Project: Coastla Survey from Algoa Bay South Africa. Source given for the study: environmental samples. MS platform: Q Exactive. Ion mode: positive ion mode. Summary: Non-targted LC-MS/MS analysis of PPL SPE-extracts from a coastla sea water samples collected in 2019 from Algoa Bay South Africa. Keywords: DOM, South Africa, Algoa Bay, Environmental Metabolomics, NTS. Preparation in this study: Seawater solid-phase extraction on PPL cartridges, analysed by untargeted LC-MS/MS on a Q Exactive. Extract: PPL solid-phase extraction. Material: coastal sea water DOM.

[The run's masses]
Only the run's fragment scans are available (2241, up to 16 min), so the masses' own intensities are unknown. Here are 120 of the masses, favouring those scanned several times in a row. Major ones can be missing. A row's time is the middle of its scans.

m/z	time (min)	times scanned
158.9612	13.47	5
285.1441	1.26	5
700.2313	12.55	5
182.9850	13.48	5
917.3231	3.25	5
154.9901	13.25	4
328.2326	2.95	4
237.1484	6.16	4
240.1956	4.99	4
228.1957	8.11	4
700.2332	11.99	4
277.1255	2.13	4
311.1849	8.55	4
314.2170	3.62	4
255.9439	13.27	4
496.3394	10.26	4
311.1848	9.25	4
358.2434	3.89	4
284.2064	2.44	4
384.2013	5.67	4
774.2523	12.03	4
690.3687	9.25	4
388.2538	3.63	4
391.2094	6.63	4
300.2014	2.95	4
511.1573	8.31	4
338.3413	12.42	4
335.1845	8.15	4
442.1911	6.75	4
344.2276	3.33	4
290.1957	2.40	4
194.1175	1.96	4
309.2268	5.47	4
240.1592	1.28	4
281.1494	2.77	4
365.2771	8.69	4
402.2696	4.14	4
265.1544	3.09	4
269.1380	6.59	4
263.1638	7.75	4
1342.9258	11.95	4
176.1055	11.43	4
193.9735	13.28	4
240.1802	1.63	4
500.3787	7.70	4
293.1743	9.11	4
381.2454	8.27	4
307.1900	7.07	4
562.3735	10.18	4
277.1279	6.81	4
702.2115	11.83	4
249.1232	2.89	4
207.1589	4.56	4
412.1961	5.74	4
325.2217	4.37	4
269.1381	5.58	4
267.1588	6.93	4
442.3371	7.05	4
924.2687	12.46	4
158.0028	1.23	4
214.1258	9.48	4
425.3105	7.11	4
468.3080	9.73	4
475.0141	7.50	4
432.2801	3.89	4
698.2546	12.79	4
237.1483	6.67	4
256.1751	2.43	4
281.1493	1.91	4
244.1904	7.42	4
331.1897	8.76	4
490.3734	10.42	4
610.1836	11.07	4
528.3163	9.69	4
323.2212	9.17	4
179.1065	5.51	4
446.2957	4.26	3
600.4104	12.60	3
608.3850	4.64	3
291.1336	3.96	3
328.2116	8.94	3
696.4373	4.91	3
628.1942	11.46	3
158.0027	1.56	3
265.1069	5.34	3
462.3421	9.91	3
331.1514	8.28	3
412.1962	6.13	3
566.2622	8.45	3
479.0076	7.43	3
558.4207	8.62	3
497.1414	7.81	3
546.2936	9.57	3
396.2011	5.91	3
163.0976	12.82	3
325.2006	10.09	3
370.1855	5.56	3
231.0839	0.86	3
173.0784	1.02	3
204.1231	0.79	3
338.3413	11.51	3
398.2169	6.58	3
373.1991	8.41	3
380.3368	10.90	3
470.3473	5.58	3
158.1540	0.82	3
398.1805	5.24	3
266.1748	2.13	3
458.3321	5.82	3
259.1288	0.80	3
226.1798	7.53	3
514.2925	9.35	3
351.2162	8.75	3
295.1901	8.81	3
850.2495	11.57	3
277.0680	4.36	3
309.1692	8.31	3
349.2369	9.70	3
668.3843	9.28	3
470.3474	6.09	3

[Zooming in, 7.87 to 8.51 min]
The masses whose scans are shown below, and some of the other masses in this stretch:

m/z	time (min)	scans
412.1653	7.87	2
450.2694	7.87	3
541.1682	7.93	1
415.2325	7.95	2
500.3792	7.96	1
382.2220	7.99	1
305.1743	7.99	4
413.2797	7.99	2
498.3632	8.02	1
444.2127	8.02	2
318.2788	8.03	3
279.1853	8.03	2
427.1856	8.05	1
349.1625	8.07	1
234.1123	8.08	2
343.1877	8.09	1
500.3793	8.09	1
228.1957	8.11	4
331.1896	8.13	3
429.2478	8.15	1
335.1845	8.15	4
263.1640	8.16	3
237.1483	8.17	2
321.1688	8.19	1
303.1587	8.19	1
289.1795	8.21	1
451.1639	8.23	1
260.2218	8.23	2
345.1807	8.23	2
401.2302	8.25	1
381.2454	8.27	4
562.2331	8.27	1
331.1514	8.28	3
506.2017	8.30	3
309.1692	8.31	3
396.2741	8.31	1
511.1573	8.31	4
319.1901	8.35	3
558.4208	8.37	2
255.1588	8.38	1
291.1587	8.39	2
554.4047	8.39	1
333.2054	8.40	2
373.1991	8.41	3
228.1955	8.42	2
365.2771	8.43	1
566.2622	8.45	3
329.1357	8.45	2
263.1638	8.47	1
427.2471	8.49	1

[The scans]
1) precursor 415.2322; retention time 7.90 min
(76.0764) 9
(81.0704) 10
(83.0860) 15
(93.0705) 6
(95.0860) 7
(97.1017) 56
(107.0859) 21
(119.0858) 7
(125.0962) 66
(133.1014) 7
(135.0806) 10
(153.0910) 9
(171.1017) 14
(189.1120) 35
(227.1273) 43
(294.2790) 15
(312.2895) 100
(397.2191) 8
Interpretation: C21H35O8+; most likely C21H34O8 as [M+H]+. No structure assigned. Estimated probability 0.77.
Annotated peaks:
  m/z 227.1273 C12H19O4+
  m/z 189.1120 C9H17O4+
  m/z 171.1017 C9H15O3+
  m/z 153.0910 C9H13O2+
  m/z 135.0806 C9H11O+
  m/z 133.1014 C10H13+
  m/z 125.0962 C8H13O+
  m/z 119.0858 C9H11+
  m/z 107.0859 C8H11+
  m/z 97.1017 C7H13+
  m/z 95.0860 C7H11+
  m/z 93.0705 C7H9+
  m/z 83.0860 C6H11+
  m/z 81.0704 C6H9+

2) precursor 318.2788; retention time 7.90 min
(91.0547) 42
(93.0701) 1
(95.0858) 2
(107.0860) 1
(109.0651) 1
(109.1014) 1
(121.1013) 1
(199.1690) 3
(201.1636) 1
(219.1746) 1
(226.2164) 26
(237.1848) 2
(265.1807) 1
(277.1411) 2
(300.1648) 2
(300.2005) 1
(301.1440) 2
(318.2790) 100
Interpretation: C21H36NO+; most likely C21H36NO as [M]+. No structure assigned. Estimated probability 0.90.
Annotated peaks:
  m/z 318.2790 C21H36NO+ (precursor)
  m/z 226.2164 C14H28NO+ loss of C7H8
  m/z 95.0858 C7H11+
  m/z 91.0547 C7H7+
Chance of each structure for C21H36NO [M]+:
  CC(=O)CCCCCCCCCC[N+](C)(C)Cc1ccccc1 (in silico) (18%)
  none of these (82%)

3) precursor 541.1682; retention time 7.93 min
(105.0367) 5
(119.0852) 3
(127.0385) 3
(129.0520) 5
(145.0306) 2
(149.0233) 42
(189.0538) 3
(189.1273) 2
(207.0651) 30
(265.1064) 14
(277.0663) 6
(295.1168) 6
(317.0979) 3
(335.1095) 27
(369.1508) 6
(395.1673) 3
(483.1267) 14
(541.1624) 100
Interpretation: Small ions: 149.0233 C8H5O3+, 119.0852 C9H11+.

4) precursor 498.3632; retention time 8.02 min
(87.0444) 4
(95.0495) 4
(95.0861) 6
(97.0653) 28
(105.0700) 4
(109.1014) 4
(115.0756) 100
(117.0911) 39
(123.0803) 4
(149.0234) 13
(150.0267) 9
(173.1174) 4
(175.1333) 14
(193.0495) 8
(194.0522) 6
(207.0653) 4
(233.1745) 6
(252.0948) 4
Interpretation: Ion formula probably C24H52NO9+. A better scan would help confirm this. Estimated probability 0.74.
Annotated peaks:
  m/z 233.1745 C12H25O4+
  m/z 207.0653 C11H11O4+
  m/z 193.0495 C10H9O4+
  m/z 175.1333 C9H19O3+
  m/z 149.0234 C8H5O3+
  m/z 117.0911 C6H13O2+
  m/z 115.0756 C6H11O2+
  m/z 109.1014 C8H13+
  m/z 105.0700 C8H9+
  m/z 97.0653 C6H9O+
  m/z 95.0861 C7H11+
  m/z 95.0495 C6H7O+

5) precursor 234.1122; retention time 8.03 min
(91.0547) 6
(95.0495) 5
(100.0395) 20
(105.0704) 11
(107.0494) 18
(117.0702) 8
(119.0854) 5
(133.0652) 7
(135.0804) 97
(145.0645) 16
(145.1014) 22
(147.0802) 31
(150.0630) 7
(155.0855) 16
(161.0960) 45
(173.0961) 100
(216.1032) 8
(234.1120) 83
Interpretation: Ion formula C13H16NO3+; adduct and structure open. Estimated probability 1.00.
Annotated peaks:
  m/z 234.1120 C13H16NO3+ (precursor)
  m/z 216.1032 C13H14NO2+ loss of H2O
  m/z 173.0961 C12H13O+ loss of CH3NO2
  m/z 161.0960 C11H13O+ loss of C2H3NO2
  m/z 155.0855 C12H11+ loss of CH5NO3
  m/z 147.0802 C10H11O+ loss of C3H5NO2
  m/z 145.1014 C11H13+ loss of C2H3NO3
  m/z 145.0645 C10H9O+ loss of C3H7NO2
  m/z 135.0804 C9H11O+ loss of C4H5NO2
  m/z 133.0652 C9H9O+
  m/z 119.0854 C9H11+
  m/z 117.0702 C9H9+
  m/z 107.0494 C7H7O+
  m/z 105.0704 C8H9+
  m/z 100.0395 C4H6NO2+
  m/z 95.0495 C6H7O+
  m/z 91.0547 C7H7+

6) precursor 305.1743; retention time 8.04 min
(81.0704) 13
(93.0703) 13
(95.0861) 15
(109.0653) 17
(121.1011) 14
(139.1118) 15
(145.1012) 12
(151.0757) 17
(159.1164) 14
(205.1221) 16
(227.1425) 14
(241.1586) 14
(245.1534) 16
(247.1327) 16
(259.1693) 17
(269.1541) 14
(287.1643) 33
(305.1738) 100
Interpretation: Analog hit: Dihydroartemisinin | CC1CCC2C(C)C(O)OC3OC4(C)CCC1C32OO4 | [M+H-2H2O]+ | delta +56.0262 | +C3H4O. That gives C18H25O4+. Treat the relationship as a lead only.
Annotated peaks:
  m/z 305.1738 C18H25O4+ (precursor)
  m/z 287.1643 C18H23O3+ loss of H2O
  m/z 269.1541 C18H21O2+ loss of 2 H2O
  m/z 259.1693 C17H23O2+ loss of CH2O2
  m/z 247.1327 C15H19O3+ loss of C3H6O
  m/z 245.1534 C16H21O2+ loss of C2H4O2
  m/z 241.1586 C17H21O+ loss of CH2O2 + H2O
  m/z 227.1425 C16H19O+ loss of C2H6O3
  m/z 205.1221 C13H17O2+
  m/z 151.0757 C9H11O2+
  m/z 145.1012 C11H13+
  m/z 121.1011 C9H13+
  m/z 109.0653 C7H9O+
  m/z 95.0861 C7H11+
  m/z 93.0703 C7H9+
  m/z 81.0704 C6H9+

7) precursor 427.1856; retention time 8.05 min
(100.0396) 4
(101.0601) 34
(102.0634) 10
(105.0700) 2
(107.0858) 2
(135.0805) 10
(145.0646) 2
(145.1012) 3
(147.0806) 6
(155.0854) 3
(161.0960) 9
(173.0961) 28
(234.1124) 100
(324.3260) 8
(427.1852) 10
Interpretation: [M+H]+ of C23H26N2O6; best candidate, uncertain: CC(C)(c1ccc(OCC2CNC(=O)O2)cc1)c1ccc(OCC2CNC(=O)O2)cc1. Estimated probability 0.51.
Annotated peaks:
  m/z 427.1852 C23H27N2O6+ (precursor)
  m/z 234.1124 C13H16NO3+
  m/z 173.0961 C12H13O+
  m/z 161.0960 C11H13O+
  m/z 147.0806 C10H11O+
  m/z 135.0805 C9H11O+
  m/z 101.0601 C5H9O2+
Chance of each structure for C23H26N2O6 [M+H]+:
  CC(C)(c1ccc(OCC2CNC(=O)O2)cc1)c1ccc(OCC2CNC(=O)O2)cc1 (51%)
  CC(C)(c1ccc(OCC2COC(=N)O2)cc1)c1ccc(OCC2COC(=N)O2)cc1 (in silico) (3%)
  none of these (46%)

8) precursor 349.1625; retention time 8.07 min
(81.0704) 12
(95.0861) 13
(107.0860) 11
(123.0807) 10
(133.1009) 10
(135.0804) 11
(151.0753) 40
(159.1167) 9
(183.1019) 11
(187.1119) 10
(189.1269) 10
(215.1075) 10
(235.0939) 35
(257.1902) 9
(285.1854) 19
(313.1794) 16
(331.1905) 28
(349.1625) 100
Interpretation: Ion formula probably C17H26NaO6+. This ion alone may not settle the call. Estimated probability 0.81.
Annotated peaks:
  m/z 349.1625 C17H26NaO6+ (precursor)
  m/z 235.0939 C11H16NaO4+
  m/z 215.1075 C14H15O2+
  m/z 189.1269 C13H17O+
  m/z 187.1119 C13H15O+
  m/z 183.1019 C10H15O3+
  m/z 159.1167 C12H15+
  m/z 151.0753 C9H11O2+
  m/z 135.0804 C9H11O+
  m/z 133.1009 C10H13+
  m/z 123.0807 C8H11O+
  m/z 107.0860 C8H11+
  m/z 95.0861 C7H11+
  m/z 81.0704 C6H9+

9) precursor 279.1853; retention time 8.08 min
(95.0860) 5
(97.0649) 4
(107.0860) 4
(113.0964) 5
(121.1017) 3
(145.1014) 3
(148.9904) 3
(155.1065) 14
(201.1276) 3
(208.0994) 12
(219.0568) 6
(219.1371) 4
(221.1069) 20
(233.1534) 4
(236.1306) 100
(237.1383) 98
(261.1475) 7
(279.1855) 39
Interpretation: C19H23N2+; most likely C19H22N2 as [M+H]+. No structure assigned. Estimated probability 0.87.
Annotated peaks:
  m/z 279.1855 C19H23N2+ (precursor)
  m/z 237.1383 C16H17N2+ loss of C3H6
  m/z 236.1306 C16H16N2+•
  m/z 221.1069 C15H13N2+ loss of C4H10
  m/z 208.0994 C14H12N2+•
  m/z 107.0860 C8H11+
  m/z 95.0860 C7H11+
Chance of each structure for C19H22N2 [M+H]+:
  CCN(c1ccc(-c2cc3ccccc3[nH]2)cc1)C(C)C (in silico) (10%)
  none of these (90%)

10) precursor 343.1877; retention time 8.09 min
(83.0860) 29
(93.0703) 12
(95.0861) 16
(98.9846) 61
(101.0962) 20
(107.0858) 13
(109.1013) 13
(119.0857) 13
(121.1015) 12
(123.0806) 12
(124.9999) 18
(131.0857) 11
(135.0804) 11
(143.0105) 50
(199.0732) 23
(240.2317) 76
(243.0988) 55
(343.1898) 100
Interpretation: Ion formula probably C14H32O7P+. Estimated probability 0.81.
Annotated peaks:
  m/z 343.1898 C14H32O7P+ (precursor)
  m/z 243.0988 C8H20O6P+
  m/z 199.0732 C6H16O5P+
  m/z 143.0105 C2H8O5P+
  m/z 135.0804 C9H11O+
  m/z 131.0857 C10H11+
  m/z 124.9999 C2H6O4P+
  m/z 123.0806 C8H11O+
  m/z 121.1015 C9H13+
  m/z 119.0857 C9H11+
  m/z 109.1013 C8H13+
  m/z 107.0858 C8H11+
  m/z 101.0962 C6H13O+
  m/z 98.9846 H4O4P+
  m/z 95.0861 C7H11+
  m/z 93.0703 C7H9+
  m/z 83.0860 C6H11+

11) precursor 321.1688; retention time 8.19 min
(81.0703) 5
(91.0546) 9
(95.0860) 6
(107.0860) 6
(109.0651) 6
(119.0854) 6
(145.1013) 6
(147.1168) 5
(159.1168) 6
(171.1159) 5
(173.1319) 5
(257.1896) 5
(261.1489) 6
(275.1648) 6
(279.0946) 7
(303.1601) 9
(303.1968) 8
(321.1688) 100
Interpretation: Ion formula probably C18H25O5+. Estimated probability 0.80.
Annotated peaks:
  m/z 321.1688 C18H25O5+ (precursor)
  m/z 303.1601 C18H23O4+ loss of H2O
  m/z 275.1648 C17H23O3+ loss of CH2O2
  m/z 261.1489 C16H21O3+ loss of C2H4O2
  m/z 173.1319 C13H17+
  m/z 159.1168 C12H15+
  m/z 147.1168 C11H15+
  m/z 145.1013 C11H13+
  m/z 119.0854 C9H11+
  m/z 109.0651 C7H9O+
  m/z 107.0860 C8H11+
  m/z 95.0860 C7H11+
  m/z 91.0546 C7H7+
  m/z 81.0703 C6H9+

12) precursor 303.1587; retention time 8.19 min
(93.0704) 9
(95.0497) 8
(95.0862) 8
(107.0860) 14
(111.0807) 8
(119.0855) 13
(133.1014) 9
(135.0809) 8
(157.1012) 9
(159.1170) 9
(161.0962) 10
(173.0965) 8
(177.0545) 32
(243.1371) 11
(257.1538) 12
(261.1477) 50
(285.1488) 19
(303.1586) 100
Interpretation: Ion formula C18H23O4+; adduct and structure open. Estimated probability 0.99.
Annotated peaks:
  m/z 303.1586 C18H23O4+ (precursor)
  m/z 285.1488 C18H21O3+ loss of H2O
  m/z 257.1538 C17H21O2+ loss of CH2O2
  m/z 177.0545 C10H9O3+
  m/z 173.0965 C12H13O+
  m/z 161.0962 C11H13O+
  m/z 159.1170 C12H15+
  m/z 157.1012 C12H13+
  m/z 135.0809 C9H11O+
  m/z 133.1014 C10H13+
  m/z 119.0855 C9H11+
  m/z 111.0807 C7H11O+
  m/z 107.0860 C8H11+
  m/z 95.0862 C7H11+
  m/z 95.0497 C6H7O+
  m/z 93.0704 C7H9+

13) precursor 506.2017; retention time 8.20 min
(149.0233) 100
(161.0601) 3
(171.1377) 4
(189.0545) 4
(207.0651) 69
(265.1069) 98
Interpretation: C25H32NO10+; most likely C25H28O10 as [M+NH4]+. No structure assigned. Estimated probability 0.96. Class: Carboxylic acids and derivatives.
Annotated peaks:
  m/z 265.1069 C14H17O5+
  m/z 207.0651 C11H11O4+
  m/z 189.0545 C11H9O3+
  m/z 149.0233 C8H5O3+
Chance of each structure for C25H28O10 [M+NH4]+:
  CC(O)COC(=O)c1ccc(C(=O)OCC(C)OC(=O)c2ccc(C(=O)OCC(C)O)cc2)cc1 (6%)
  CC(O)COC(=O)c1ccccc1C(=O)OCC(C)OC(=O)c1ccccc1C(=O)OCC(C)O (in silico) (4%)
  none of these (90%)

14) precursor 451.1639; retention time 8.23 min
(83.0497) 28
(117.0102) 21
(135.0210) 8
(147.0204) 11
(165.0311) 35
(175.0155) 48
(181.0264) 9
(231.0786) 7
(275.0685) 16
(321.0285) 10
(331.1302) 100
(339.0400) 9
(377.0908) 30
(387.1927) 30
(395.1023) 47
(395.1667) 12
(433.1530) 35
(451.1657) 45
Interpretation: Ion formula probably C19H33O8P2+. Estimated probability 0.61.
Annotated peaks:
  m/z 451.1657 C19H33O8P2+ (precursor)
  m/z 395.1023 C15H25O8P2+ loss of C4H8
  m/z 377.0908 C15H23O7P2+ loss of C4H10O
  m/z 339.0400 C11H17O8P2+
  m/z 321.0285 C11H15O7P2+
  m/z 231.0786 C10H16O4P+
  m/z 181.0264 C5H10O5P+
  m/z 175.0155 C6H8O4P+
  m/z 165.0311 C5H10O4P+
  m/z 147.0204 C5H8O3P+
  m/z 135.0210 C4H8O3P+
  m/z 83.0497 C5H7O+

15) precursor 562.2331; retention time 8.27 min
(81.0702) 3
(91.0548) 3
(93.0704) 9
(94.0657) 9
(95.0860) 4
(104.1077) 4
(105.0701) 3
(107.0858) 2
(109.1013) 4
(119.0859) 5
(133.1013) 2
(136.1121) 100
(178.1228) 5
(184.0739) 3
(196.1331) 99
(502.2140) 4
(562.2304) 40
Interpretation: Formula candidates: C21H40NO16+ 0.83; C34H32N3O5+ 0.13. Under C21H40NO16+: assigned product ions: 196.1331 C11H18NO2+, 178.1228 C11H16NO+, 136.1121 C9H14N+, 119.0859 C9H11+, 95.0860 C7H11+, 94.0657 C6H8N+, 93.0704 C7H9+.

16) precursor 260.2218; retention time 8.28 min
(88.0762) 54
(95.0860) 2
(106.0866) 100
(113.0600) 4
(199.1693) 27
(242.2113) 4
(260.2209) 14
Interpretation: Likely N,N-bis(2-hydroxyethyl)decanamide, CCCCCCCCCC(=O)N(CCO)CCO (C14H29NO3, [M+H]+). Estimated probability 0.77. Class: Fatty Acyls.
Annotated peaks:
  m/z 260.2209 C14H30NO3+ (precursor)
  m/z 242.2113 C14H28NO2+ loss of H2O
  m/z 199.1693 C12H23O2+ loss of C2H7NO
  m/z 113.0600 C6H9O2+
  m/z 106.0866 C4H12NO2+ (*N(CCO)CCO)
  m/z 88.0762 C4H10NO+
Chance of each structure for C14H29NO3 [M+H]+:
  N,N-bis(2-hydroxyethyl)decanamide, CCCCCCCCCC(=O)N(CCO)CCO (77%)
  none of these (23%)

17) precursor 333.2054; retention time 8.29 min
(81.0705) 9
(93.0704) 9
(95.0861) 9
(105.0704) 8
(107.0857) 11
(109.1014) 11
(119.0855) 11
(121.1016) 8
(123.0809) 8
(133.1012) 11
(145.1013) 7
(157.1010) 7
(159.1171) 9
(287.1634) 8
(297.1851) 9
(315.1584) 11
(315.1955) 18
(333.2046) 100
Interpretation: Precursor loses H2O to 315.1955, 2 H2O to 297.1851, C2H6O to 287.1634. Small ions: 159.1171 C12H15+, 157.1010 C12H13+, 145.1013 C11H13+, 133.1012 C10H13+, 123.0809 C8H11O+, 121.1016 C9H13+, 119.0855 C9H11+, 109.1014 C8H13+, 107.0857 C8H11+, 105.0704 C8H9+, 95.0861 C7H11+, 93.0704 C7H9+, 81.0705 C6H9+.

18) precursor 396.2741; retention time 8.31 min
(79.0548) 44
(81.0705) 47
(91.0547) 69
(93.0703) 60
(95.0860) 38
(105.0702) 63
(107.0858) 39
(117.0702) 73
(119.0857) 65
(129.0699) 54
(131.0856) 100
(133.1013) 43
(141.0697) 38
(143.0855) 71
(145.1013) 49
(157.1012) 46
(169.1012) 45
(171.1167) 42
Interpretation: Ion formula C22H38NO5+; adduct and structure open. Estimated probability 1.00.
Annotated peaks:
  m/z 171.1167 C13H15+
  m/z 169.1012 C13H13+
  m/z 157.1012 C12H13+
  m/z 145.1013 C11H13+
  m/z 143.0855 C11H11+
  m/z 141.0697 C11H9+
  m/z 133.1013 C10H13+
  m/z 131.0856 C10H11+
  m/z 129.0699 C10H9+
  m/z 119.0857 C9H11+
  m/z 117.0702 C9H9+
  m/z 107.0858 C8H11+
  m/z 105.0702 C8H9+
  m/z 95.0860 C7H11+
  m/z 93.0703 C7H9+
  m/z 91.0547 C7H7+
  m/z 81.0705 C6H9+
  m/z 79.0548 C6H7+

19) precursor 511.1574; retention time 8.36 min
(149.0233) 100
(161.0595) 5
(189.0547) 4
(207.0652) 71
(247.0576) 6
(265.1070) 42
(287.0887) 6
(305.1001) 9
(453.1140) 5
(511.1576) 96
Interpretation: Appears at about the same time as scan 13, and the two masses fit one molecule, C25H28O10, as [M+NH4]+ there and [M+Na]+ here. [M+Na]+ of C25H28O10; a weak lead is CC(O)COC(=O)c1ccc(C(=O)OCC(C)OC(=O)c2ccc(C(=O)OCC(C)O)cc2)cc1 or something close to it. Estimated probability 0.50.
Annotated peaks:
  m/z 511.1576 C25H28NaO10+ (precursor)
  m/z 305.1001 C14H18NaO6+
  m/z 287.0887 C14H16NaO5+
  m/z 265.1070 C14H17O5+
  m/z 247.0576 C11H12NaO5+
  m/z 207.0652 C11H11O4+
  m/z 189.0547 C11H9O3+
  m/z 161.0595 C10H9O2+
  m/z 149.0233 C8H5O3+
Chance of each structure for C25H28O10 [M+Na]+:
  CC(O)COC(=O)c1ccc(C(=O)OCC(C)OC(=O)c2ccc(C(=O)OCC(C)O)cc2)cc1 (25%)
  CC(O)COC(=O)c1ccccc1C(=O)OCC(C)OC(=O)c1ccccc1C(=O)OCC(C)O (in silico) (6%)
  none of these (69%)

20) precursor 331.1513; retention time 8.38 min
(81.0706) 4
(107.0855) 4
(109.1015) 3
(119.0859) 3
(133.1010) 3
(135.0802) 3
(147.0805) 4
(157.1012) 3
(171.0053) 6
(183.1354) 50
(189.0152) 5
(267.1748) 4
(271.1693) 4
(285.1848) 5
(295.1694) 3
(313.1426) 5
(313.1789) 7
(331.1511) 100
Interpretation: C17H24NaO5+; most likely C17H24O5 as [M+Na]+. No structure assigned. Estimated probability 0.96.
Annotated peaks:
  m/z 331.1511 C17H24NaO5+ (precursor)
  m/z 313.1426 C17H22NaO4+ loss of H2O
  m/z 189.0152 C8H6NaO4+
  m/z 183.1354 C9H20NaO2+
  m/z 157.1012 C12H13+
  m/z 147.0805 C10H11O+
  m/z 135.0802 C9H11O+
  m/z 133.1010 C10H13+
  m/z 119.0859 C9H11+
  m/z 109.1015 C8H13+
  m/z 107.0855 C8H11+
  m/z 81.0706 C6H9+

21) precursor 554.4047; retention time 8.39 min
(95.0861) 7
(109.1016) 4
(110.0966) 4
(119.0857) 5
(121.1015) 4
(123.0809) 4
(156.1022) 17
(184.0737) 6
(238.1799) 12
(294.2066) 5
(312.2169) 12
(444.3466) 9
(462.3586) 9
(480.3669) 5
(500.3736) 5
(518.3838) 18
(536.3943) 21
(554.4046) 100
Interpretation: C31H56NO7+; most likely C31H55NO7 as [M+H]+. No structure assigned. Estimated probability 0.87.
Annotated peaks:
  m/z 554.4046 C31H56NO7+ (precursor)
  m/z 536.3943 C31H54NO6+ loss of H2O
  m/z 518.3838 C31H52NO5+ loss of 2 H2O
  m/z 500.3736 C31H50NO4+ loss of 3 H2O
  m/z 462.3586 C28H48NO4+ loss of C3H8O3
  m/z 444.3466 C28H46NO3+
  m/z 312.2169 C17H30NO4+
  m/z 294.2066 C17H28NO3+
  m/z 238.1799 C14H24NO2+
  m/z 156.1022 C8H14NO2+
  m/z 123.0809 C8H11O+
  m/z 121.1015 C9H13+
  m/z 119.0857 C9H11+
  m/z 110.0966 C7H12N+
  m/z 109.1016 C8H13+
  m/z 95.0861 C7H11+

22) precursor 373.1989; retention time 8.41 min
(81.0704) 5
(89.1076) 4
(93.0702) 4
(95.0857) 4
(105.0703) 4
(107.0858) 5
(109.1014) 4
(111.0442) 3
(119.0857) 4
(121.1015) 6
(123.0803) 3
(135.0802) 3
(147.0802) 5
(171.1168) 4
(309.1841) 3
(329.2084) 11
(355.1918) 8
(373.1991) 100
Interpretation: Ion formula probably C20H30NaO5+. A better scan would help confirm this. Estimated probability 0.57.
Annotated peaks:
  m/z 373.1991 C20H30NaO5+ (precursor)
  m/z 329.2084 C19H30NaO3+ loss of CO2
  m/z 309.1841 C19H26NaO2+ loss of CH2O2 + H2O
  m/z 171.1168 C13H15+
  m/z 147.0802 C10H11O+
  m/z 135.0802 C9H11O+
  m/z 123.0803 C8H11O+
  m/z 121.1015 C9H13+
  m/z 119.0857 C9H11+
  m/z 111.0442 C6H7O2+
  m/z 109.1014 C8H13+
  m/z 107.0858 C8H11+
  m/z 105.0703 C8H9+
  m/z 95.0857 C7H11+
  m/z 93.0702 C7H9+
  m/z 81.0704 C6H9+
Chance of each structure for C20H30O5 [M+Na]+:
  Andrographolide, C=C1CCC2C(C)(CO)C(O)CCC2(C)C1CC=C1C(=O)OCC1O (18%)
  C=C1CCC2C(C)(CO)C(O)CCC2(C)C1CC(O)C1=CCOC1=O (3%)
  none of these (79%)

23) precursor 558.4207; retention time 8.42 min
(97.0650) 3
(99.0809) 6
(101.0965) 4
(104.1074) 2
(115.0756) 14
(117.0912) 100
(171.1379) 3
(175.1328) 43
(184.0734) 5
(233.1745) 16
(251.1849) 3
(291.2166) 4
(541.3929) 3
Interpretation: [M+NH4]+ of C27H56O10; best candidate, uncertain: PPG (9), CC(O)COC(C)COC(C)COC(C)COC(C)COC(C)COC(C)COC(C)COC(C)CO. Estimated probability 0.67.
Annotated peaks:
  m/z 291.2166 C15H31O5+
  m/z 233.1745 C12H25O4+
  m/z 175.1328 C9H19O3+
  m/z 117.0912 C6H13O2+
  m/z 115.0756 C6H11O2+
  m/z 99.0809 C6H11O+
Chance of each structure for C27H56O10 [M+NH4]+:
  PPG (9), CC(O)COC(C)COC(C)COC(C)COC(C)COC(C)COC(C)COC(C)COC(C)CO (67%)
  none of these (33%)

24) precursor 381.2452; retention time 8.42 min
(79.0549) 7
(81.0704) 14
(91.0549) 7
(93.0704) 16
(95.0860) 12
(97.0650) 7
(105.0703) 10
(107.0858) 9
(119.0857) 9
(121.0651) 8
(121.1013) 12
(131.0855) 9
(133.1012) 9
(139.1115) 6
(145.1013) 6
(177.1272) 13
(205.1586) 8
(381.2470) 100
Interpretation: Formula only (level 4): ion C22H37O3S+; adduct uncertain.
Annotated peaks:
  m/z 381.2470 C22H37O3S+ (precursor)
  m/z 205.1586 C14H21O+
  m/z 177.1272 C12H17O+
  m/z 145.1013 C11H13+
  m/z 139.1115 C9H15O+
  m/z 133.1012 C10H13+
  m/z 131.0855 C10H11+
  m/z 121.1013 C9H13+
  m/z 121.0651 C8H9O+
  m/z 119.0857 C9H11+
  m/z 107.0858 C8H11+
  m/z 105.0703 C8H9+
  m/z 97.0650 C6H9O+
  m/z 95.0860 C7H11+
  m/z 93.0704 C7H9+
  m/z 91.0549 C7H7+
  m/z 81.0704 C6H9+
  m/z 79.0549 C6H7+

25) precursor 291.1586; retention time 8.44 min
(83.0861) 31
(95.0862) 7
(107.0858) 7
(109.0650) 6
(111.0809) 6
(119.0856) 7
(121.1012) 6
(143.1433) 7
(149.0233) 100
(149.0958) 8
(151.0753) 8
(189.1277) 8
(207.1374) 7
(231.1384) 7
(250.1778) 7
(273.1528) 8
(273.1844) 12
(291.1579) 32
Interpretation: Ion formula C17H23O4+; adduct and structure open. Estimated probability 0.99.
Annotated peaks:
  m/z 291.1579 C17H23O4+ (precursor)
  m/z 231.1384 C15H19O2+ loss of C2H4O2
  m/z 207.1374 C13H19O2+ loss of C4H4O2
  m/z 189.1277 C13H17O+
  m/z 151.0753 C9H11O2+
  m/z 149.0958 C10H13O+
  m/z 149.0233 C8H5O3+
  m/z 143.1433 C9H19O+
  m/z 121.1012 C9H13+
  m/z 119.0856 C9H11+
  m/z 111.0809 C7H11O+
  m/z 109.0650 C7H9O+
  m/z 107.0858 C8H11+
  m/z 95.0862 C7H11+
  m/z 83.0861 C6H11+

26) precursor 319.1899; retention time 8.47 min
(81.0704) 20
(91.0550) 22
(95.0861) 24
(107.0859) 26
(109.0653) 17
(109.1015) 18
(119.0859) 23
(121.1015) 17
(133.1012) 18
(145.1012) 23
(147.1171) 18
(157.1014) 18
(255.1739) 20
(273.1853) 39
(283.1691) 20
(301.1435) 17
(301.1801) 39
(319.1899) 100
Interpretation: Ion formula C19H27O4+; adduct and structure open. Estimated probability 1.00.
Annotated peaks:
  m/z 319.1899 C19H27O4+ (precursor)
  m/z 301.1801 C19H25O3+ loss of H2O
  m/z 283.1691 C19H23O2+ loss of 2 H2O
  m/z 273.1853 C18H25O2+ loss of CH2O2
  m/z 255.1739 C18H23O+ loss of CH2O2 + H2O
  m/z 157.1014 C12H13+
  m/z 147.1171 C11H15+
  m/z 145.1012 C11H13+
  m/z 133.1012 C10H13+
  m/z 121.1015 C9H13+
  m/z 119.0859 C9H11+
  m/z 109.1015 C8H13+
  m/z 109.0653 C7H9O+
  m/z 107.0859 C8H11+
  m/z 95.0861 C7H11+
  m/z 91.0550 C7H7+
  m/z 81.0704 C6H9+

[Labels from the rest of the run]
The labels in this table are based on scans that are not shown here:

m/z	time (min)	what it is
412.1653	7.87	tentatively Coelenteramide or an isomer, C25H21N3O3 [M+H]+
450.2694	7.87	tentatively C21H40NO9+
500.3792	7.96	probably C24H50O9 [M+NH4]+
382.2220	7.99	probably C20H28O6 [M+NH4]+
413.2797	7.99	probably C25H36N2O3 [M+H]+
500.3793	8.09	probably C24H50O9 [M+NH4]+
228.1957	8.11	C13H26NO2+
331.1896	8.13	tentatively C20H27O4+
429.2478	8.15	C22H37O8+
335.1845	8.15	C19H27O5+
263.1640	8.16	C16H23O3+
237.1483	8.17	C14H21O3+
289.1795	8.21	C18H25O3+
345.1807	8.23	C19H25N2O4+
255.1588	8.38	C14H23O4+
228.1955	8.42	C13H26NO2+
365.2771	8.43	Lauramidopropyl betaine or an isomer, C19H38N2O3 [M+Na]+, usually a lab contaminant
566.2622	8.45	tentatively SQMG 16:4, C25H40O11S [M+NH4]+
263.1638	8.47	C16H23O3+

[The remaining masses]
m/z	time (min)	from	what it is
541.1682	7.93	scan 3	no label
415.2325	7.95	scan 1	probably C21H34O8 [M+H]+
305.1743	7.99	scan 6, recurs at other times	C18H25O4+ (perhaps background, or a peak's tail)
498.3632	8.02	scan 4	tentatively C24H52NO9+
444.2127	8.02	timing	probably [M+NH4]+ of the molecule that gives 427.1856 (C23H26N2O6), usually a lab contaminant
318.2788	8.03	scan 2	probably C21H36NO [M]+
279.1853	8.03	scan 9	probably C19H22N2 [M+H]+
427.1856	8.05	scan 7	tentatively CC(C)(c1ccc(OCC2CNC(=O)O2)cc1)c1ccc(OCC2CNC(=O)O2)cc1, C23H26N2O6 [M+H]+, usually a lab contaminant
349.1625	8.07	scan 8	tentatively C17H26NaO6+
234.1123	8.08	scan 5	C13H16NO3+
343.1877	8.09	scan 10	tentatively C14H32O7P+
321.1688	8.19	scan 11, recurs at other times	tentatively C18H25O5+ (perhaps background, or a peak's tail)
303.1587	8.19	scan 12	C18H23O4+
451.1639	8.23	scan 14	tentatively C19H33O8P2+
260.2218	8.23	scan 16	likely N,N-bis(2-hydroxyethyl)decanamide, C14H29NO3 [M+H]+, usually a lab contaminant
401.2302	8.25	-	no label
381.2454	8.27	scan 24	C22H37O3S+
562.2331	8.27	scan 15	no label
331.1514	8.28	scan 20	probably C17H24O5 [M+Na]+
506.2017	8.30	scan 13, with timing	probably [M+NH4]+ of the molecule that gives 511.1573 (C25H28O10), usually a lab contaminant
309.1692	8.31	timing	probably [M+H]+ of the molecule that gives 331.1514 (C17H24O5)
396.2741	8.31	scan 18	C22H38NO5+
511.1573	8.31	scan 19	tentatively CC(O)COC(=O)c1ccc(C(=O)OCC(C)OC(=O)c2ccc(C(=O)OCC(C)O)cc2)cc1 or an isomer, C25H28O10 [M+Na]+, usually a lab contaminant
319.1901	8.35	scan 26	C19H27O4+
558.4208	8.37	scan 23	tentatively PPG (9), C27H56O10 [M+NH4]+, usually a lab contaminant
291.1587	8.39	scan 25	C17H23O4+
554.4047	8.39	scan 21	probably C31H55NO7 [M+H]+
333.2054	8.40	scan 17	no label
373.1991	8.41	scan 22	tentatively C20H30NaO5+
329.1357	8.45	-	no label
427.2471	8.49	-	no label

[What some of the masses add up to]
- At 8.05 min, 2 masses probably come from one molecule, tentatively CC(C)(c1ccc(OCC2CNC(=O)O2)cc1)c1ccc(OCC2CNC(=O)O2)cc1 (C23H26N2O6), usually a lab contaminant: 427.1856 [M+H]+ and 444.2127 [M+NH4]+.
- At 8.28 min, 2 masses probably come from one molecule, C17H24O5: 331.1514 [M+Na]+ and 309.1692 [M+H]+.
- At 8.31 min, 2 masses probably come from one molecule, tentatively CC(O)COC(=O)c1ccc(C(=O)OCC(C)OC(=O)c2ccc(C(=O)OCC(C)O)cc2)cc1 or an isomer (C25H28O10), usually a lab contaminant: 511.1573 [M+Na]+ and 506.2017 [M+NH4]+.